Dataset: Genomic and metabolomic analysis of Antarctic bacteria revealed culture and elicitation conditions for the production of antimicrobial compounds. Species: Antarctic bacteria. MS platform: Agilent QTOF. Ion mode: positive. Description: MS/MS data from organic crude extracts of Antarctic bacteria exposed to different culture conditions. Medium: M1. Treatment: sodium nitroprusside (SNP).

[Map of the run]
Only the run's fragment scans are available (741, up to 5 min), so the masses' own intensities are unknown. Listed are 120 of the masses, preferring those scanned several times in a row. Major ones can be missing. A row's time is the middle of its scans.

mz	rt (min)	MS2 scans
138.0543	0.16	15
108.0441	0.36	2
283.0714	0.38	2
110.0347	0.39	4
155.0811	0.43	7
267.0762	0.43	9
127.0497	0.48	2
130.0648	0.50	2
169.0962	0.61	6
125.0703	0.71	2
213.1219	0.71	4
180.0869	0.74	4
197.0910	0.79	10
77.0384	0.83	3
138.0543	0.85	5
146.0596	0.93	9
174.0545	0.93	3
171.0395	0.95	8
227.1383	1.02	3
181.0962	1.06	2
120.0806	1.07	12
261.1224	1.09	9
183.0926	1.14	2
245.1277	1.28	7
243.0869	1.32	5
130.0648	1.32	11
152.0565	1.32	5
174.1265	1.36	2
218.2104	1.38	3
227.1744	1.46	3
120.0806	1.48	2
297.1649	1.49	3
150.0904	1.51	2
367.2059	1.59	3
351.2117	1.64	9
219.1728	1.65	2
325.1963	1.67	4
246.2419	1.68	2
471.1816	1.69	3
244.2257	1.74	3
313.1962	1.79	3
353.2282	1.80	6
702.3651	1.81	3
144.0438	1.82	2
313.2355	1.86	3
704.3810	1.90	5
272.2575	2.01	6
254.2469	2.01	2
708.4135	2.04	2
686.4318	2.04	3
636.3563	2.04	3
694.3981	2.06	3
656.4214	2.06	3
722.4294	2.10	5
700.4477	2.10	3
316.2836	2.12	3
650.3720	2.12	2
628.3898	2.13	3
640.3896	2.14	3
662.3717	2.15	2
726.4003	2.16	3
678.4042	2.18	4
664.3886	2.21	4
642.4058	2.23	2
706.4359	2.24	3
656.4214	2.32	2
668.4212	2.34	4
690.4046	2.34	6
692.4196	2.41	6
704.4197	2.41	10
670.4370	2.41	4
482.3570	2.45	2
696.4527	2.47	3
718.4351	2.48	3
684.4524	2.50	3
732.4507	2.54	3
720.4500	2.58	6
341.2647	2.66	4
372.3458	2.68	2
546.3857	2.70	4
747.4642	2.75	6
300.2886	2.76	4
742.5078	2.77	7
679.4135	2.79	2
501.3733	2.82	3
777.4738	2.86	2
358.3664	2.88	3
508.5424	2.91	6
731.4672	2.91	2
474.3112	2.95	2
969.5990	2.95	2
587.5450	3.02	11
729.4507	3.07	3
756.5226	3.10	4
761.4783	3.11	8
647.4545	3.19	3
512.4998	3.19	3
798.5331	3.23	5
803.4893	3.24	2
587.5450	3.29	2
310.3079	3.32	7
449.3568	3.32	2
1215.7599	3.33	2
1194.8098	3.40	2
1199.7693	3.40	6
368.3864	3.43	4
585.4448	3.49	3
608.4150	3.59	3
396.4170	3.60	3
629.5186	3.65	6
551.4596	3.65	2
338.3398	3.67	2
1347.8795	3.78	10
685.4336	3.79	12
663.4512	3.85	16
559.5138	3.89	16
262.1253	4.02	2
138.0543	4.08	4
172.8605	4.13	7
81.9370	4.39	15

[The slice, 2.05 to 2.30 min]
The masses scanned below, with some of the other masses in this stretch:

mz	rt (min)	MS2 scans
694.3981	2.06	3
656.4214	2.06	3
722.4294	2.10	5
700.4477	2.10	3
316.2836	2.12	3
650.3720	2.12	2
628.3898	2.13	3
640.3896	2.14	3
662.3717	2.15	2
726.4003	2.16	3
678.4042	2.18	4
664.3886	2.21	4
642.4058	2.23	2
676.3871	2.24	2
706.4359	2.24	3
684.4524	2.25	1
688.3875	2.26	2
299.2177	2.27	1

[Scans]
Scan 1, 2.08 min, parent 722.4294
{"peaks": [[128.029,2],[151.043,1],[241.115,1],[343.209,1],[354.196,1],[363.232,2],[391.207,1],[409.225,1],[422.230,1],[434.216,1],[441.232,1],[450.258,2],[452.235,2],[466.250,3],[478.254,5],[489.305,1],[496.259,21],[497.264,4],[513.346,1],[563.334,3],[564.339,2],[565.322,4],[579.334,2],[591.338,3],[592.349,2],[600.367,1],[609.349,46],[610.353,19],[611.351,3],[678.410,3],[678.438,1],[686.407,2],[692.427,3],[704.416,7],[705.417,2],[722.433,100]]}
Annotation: C46H55F3N3O+ fits the precursor's mass; [M+H]+ of C46H54F3N3O. Structure not assigned.
Peaks:
- m/z 722.433 precursor
- m/z 704.416 C46H53F3N3+ (loss of H2O)
- m/z 591.338 C41H45F2O+
- m/z 565.322 C39H43F2O+
- m/z 478.254 C33H33FNO+
- m/z 128.029 C6H4F2N+

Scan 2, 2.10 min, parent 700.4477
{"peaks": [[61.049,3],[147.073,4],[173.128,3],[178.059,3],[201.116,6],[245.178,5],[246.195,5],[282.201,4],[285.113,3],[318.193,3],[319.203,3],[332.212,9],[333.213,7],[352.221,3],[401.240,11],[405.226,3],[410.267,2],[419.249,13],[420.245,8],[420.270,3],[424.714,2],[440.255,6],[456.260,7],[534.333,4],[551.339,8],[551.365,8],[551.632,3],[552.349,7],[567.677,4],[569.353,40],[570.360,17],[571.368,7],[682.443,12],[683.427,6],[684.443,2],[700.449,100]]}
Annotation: Unassigned.

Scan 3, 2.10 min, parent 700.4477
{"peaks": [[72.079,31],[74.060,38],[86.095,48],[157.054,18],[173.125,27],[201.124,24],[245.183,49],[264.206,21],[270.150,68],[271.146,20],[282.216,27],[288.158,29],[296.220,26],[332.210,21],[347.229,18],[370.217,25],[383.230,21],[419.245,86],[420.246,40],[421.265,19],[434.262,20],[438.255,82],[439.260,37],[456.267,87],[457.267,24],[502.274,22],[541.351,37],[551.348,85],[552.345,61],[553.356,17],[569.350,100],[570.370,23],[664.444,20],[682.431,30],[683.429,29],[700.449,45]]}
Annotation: Low-mass fragments fit 86.095 C5H12N+, 74.060 C3H8NO+, 72.079 C4H10N+.

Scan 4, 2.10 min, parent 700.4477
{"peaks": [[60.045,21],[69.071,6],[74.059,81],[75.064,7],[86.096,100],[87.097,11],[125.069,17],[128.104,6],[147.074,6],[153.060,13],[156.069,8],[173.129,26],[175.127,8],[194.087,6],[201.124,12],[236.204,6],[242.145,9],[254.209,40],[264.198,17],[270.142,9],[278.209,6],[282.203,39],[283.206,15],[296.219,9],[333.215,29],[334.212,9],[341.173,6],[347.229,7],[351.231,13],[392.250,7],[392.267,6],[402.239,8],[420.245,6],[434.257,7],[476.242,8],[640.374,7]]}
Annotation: Low-mass fragments fit 86.096 C5H12N+, 74.059 C3H8NO+, 60.045 C2H6NO+.

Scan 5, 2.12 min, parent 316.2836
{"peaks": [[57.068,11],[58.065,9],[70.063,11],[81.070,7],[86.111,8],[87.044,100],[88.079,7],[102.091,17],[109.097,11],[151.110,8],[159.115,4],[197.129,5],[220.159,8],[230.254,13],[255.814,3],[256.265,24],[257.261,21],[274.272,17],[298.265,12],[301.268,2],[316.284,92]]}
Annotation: [M+H]+ of C18H37NO3; a weak lead is 2-[dodecyl(2-hydroxyethyl)amino]ethyl acetate, CCCCCCCCCCCCN(CCO)CCOC(C)=O or something close to it.
Peaks:
- m/z 316.284 precursor
- m/z 274.272 C16H36NO2+ (loss of C2H2O)
- m/z 256.265 C16H34NO+ (loss of C2H4O2)
- m/z 151.110 C10H15O+
- m/z 102.091 C5H12NO+
- m/z 87.044 C4H7O2+
- m/z 81.070 C6H9+
- m/z 70.063 C4H8N+
- m/z 58.065 C3H8N+
- m/z 57.068 C4H9+

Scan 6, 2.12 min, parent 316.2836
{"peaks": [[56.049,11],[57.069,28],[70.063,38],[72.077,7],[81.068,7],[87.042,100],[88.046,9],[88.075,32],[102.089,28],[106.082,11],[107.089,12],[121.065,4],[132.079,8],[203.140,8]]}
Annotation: Ion formula C18H38NO3+; adduct and structure open. A better scan would help confirm this.
Peaks:
- m/z 121.065 C8H9O+
- m/z 88.075 C4H10NO+
- m/z 87.042 C4H7O2+
- m/z 70.063 C4H8N+
- m/z 57.069 C4H9+
- m/z 56.049 C3H6N+

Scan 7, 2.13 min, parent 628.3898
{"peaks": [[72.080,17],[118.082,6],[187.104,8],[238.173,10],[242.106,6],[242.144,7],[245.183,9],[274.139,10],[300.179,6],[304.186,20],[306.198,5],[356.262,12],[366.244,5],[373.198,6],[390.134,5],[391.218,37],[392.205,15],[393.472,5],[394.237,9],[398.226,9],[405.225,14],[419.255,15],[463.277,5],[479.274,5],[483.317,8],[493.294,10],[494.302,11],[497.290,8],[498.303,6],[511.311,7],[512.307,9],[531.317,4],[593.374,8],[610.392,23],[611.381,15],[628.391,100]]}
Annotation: Likely formula C30H53N5O9 ([M+H]+, ion C30H54N5O9+). A better scan would help confirm this.
Ranked candidates for C30H53N5O9 [M+H]+:
- Stephensiolide C, CCCCCCCCCC(=O)NC1C(=O)NC(CO)C(=O)NC(CO)C(=O)NC(C(C)C)C(=O)NC(C(C)C)C(=O)OC1C 24%
- none of these 76%
Peaks:
- m/z 628.391 precursor
- m/z 531.317 C28H43N4O6+
- m/z 511.311 C25H43N4O7+
- m/z 373.198 C17H29N2O7+
- m/z 366.244 C17H36NO7+
- m/z 356.262 C17H34N5O3+
- m/z 304.186 C13H26N3O5+
- m/z 274.139 C11H20N3O5+
- m/z 242.144 C6H20N5O5+
- m/z 238.173 C9H24N3O4+
- m/z 72.080 C4H10N+

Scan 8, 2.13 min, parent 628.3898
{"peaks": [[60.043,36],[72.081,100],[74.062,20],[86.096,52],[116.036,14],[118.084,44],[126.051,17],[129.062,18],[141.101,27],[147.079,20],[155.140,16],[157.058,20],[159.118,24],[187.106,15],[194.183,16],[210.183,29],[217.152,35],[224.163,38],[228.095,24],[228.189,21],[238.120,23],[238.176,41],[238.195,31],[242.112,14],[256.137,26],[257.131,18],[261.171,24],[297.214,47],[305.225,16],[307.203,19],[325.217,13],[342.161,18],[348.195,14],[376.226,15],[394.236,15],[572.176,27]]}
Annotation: Ion formula probably C30H54N5O9+.
Ranked candidates for C30H53N5O9 [M+H]+:
- Stephensiolide C, CCCCCCCCCC(=O)NC1C(=O)NC(CO)C(=O)NC(CO)C(=O)NC(C(C)C)C(=O)NC(C(C)C)C(=O)OC1C 38%
- none of these 62%
Peaks:
- m/z 394.236 C20H32N3O5+
- m/z 325.217 C22H29O2+
- m/z 305.225 C23H29+
- m/z 242.112 C10H16N3O4+
- m/z 238.176 C9H24N3O4+
- m/z 224.163 C13H22NO2+
- m/z 86.096 C5H12N+
- m/z 72.081 C4H10N+
- m/z 60.043 C2H6NO+

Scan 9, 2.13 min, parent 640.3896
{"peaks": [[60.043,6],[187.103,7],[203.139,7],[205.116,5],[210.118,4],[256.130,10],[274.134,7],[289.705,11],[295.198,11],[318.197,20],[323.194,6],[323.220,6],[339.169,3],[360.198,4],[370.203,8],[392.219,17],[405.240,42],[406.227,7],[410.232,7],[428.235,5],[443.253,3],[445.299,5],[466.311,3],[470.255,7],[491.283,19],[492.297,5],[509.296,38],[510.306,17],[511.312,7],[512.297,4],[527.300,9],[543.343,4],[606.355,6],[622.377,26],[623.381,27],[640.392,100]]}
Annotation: Losses from the precursor: H2O to 622.377. Low-mass fragments fit 60.043 C2H6NO+.

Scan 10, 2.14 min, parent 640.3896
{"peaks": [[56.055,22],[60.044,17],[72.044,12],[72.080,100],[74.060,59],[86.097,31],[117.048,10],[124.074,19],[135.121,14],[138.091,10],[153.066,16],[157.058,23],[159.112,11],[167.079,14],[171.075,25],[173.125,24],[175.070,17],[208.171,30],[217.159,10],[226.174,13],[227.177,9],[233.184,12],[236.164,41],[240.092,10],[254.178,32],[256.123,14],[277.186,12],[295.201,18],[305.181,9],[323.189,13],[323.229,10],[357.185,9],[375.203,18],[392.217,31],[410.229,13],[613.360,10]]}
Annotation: Low-mass fragments fit 86.097 C5H12N+, 74.060 C3H8NO+, 72.080 C4H10N+, 72.044 C3H6NO+, 60.044 C2H6NO+.

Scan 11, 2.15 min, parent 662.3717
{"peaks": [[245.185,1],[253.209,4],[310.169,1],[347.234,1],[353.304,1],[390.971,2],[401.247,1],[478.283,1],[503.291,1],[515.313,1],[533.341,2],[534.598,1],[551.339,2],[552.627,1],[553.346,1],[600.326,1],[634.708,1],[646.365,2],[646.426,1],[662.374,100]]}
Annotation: Ion formula probably C31H53N5NaO9+. Another ion of the same compound would help confirm this.
Peaks:
- m/z 662.374 precursor
- m/z 600.326 C30H47N3NaO8+ (loss of CH6N2O)
- m/z 310.169 C10H24N5O6+

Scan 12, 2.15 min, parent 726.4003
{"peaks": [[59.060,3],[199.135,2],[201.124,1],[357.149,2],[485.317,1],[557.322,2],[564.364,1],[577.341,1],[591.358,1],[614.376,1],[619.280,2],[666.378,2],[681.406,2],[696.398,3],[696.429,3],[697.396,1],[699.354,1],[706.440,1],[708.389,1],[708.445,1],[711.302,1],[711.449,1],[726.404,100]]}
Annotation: Losses from the precursor: H2O to 708.389, C2H4O2 to 666.378. Low-mass fragments fit 59.060 C2H7N2+.

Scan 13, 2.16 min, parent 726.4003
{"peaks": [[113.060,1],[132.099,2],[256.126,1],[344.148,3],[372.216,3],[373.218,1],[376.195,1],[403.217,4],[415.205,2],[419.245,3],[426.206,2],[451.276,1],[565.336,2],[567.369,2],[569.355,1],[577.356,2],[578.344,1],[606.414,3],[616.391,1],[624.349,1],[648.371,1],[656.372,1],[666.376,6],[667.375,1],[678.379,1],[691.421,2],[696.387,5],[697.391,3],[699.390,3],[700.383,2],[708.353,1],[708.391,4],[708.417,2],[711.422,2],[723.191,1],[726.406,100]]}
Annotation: Tentative formulas, best first: C44H56NO8+, score 0.53. The first would be C44H55NO8 as [M+H]+. Under C44H56NO8+: fragments: 708.391 C44H54NO7+, 700.383 C42H54NO8+, 699.390 C43H55O8+, 696.387 C43H54NO7+, 678.379 C43H52NO6+, 666.376 C42H52NO6+, 648.371 C42H50NO5+, 569.355 C38H49O4+, 567.369 C35H51O6+, 426.206 C28H28NO3+, 415.205 C31H27O+, 376.195 C17H30NO8+, 372.216 C22H30NO4+, 344.148 C19H22NO5+, 113.060 C6H9O2+. Losses from the precursor: H2O to 708.391, HCN to 699.390, CH2O to 696.387, C2H4O2 to 666.376.

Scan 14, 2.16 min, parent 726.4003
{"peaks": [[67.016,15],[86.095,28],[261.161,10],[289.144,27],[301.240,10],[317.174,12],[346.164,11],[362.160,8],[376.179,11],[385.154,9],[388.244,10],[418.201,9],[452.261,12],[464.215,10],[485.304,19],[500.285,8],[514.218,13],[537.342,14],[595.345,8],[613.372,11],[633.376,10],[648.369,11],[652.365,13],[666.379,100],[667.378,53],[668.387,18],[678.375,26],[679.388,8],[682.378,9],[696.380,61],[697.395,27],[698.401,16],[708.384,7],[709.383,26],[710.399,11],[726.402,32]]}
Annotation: Losses from the precursor: CO to 698.401, C2H4O2 to 666.379. Low-mass fragments fit 86.095 C5H12N+.

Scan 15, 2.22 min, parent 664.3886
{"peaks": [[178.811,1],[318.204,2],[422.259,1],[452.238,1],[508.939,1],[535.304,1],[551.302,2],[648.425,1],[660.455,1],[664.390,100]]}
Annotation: Ion formula probably C31H55N5NaO9+. Another ion of the same compound would help confirm this.

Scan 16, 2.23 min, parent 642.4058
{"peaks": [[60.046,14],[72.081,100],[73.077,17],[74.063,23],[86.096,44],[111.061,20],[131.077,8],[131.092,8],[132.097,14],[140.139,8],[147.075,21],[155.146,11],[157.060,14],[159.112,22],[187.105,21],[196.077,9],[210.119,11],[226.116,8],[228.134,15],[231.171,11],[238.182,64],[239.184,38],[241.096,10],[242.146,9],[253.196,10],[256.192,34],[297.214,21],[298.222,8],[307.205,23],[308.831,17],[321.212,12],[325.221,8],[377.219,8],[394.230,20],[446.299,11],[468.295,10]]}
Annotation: Likely formula C31H55N5O9 ([M+H]+, ion C31H56N5O9+). A better scan would help confirm this.
Ranked candidates for C31H55N5O9 [M+H]+:
- Stephensiolide D, CCCCCCCCCC(=O)NC1C(=O)NC(CO)C(=O)NC(CO)C(=O)NC(C(C)C)C(=O)NC(C(C)CC)C(=O)OC1C 44%
- none of these 56%
Peaks:
- m/z 321.212 C13H29N4O5+
- m/z 307.205 C22H27O+
- m/z 298.222 C14H28N5O2+
- m/z 253.196 C19H25+
- m/z 242.146 C6H20N5O5+
- m/z 241.096 C14H13N2O2+
- m/z 239.184 C12H23N4O+
- m/z 238.182 C14H24NO2+
- m/z 228.134 C10H18N3O3+
- m/z 226.116 C10H16N3O3+
- m/z 210.119 C5H16N5O4+
- m/z 196.077 C13H10NO+
- m/z 159.112 C7H15N2O2+
- m/z 157.060 C6H9N2O3+
- m/z 131.092 C4H11N4O+
- m/z 86.096 C5H12N+
- m/z 73.077 C3H9N2+
- m/z 72.081 C4H10N+
- m/z 60.046 C2H6NO+

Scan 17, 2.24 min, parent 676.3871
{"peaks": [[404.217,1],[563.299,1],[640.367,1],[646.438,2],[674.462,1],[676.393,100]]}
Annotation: Ion formula probably C32H55N5NaO9+. Another ion of the same compound would help confirm this.

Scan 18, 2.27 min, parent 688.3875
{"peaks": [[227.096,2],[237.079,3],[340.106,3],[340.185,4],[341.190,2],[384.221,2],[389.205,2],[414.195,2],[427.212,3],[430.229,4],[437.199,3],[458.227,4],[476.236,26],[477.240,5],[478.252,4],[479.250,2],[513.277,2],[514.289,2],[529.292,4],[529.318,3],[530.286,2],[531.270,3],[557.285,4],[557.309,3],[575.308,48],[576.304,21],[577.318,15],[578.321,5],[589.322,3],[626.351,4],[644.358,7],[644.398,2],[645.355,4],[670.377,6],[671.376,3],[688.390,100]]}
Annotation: Losses from the precursor: H2O to 670.377.

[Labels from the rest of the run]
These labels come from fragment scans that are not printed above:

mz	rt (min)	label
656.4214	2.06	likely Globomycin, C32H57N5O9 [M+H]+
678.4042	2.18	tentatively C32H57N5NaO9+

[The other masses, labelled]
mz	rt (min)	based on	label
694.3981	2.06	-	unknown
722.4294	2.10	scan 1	probably C46H54F3N3O [M+H]+
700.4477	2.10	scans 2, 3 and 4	unknown
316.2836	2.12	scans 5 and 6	tentatively 2-[dodecyl(2-hydroxyethyl)amino]ethyl acetate or an isomer, C18H37NO3 [M+H]+, usually a lab contaminant
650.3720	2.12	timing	probably [M+Na]+ of the molecule that gives 628.3898 (C30H53N5O9)
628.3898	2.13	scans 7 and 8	probably C30H53N5O9 [M+H]+
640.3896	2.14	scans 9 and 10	unknown
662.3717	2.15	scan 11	tentatively C31H53N5NaO9+
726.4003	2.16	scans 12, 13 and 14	unknown
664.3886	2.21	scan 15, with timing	probably [M+Na]+ of the molecule that gives 642.4058 (C31H55N5O9)
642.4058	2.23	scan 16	probably C31H55N5O9 [M+H]+
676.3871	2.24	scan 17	tentatively C32H55N5NaO9+
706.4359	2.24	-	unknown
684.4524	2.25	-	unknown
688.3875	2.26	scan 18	unknown
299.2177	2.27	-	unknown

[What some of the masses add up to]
- At 2.13 min, 2 masses probably come from one molecule, C30H53N5O9: 628.3898 [M+H]+ and 650.3720 [M+Na]+.
- At 2.23 min, 2 masses probably come from one molecule, C31H55N5O9: 642.4058 [M+H]+ and 664.3886 [M+Na]+.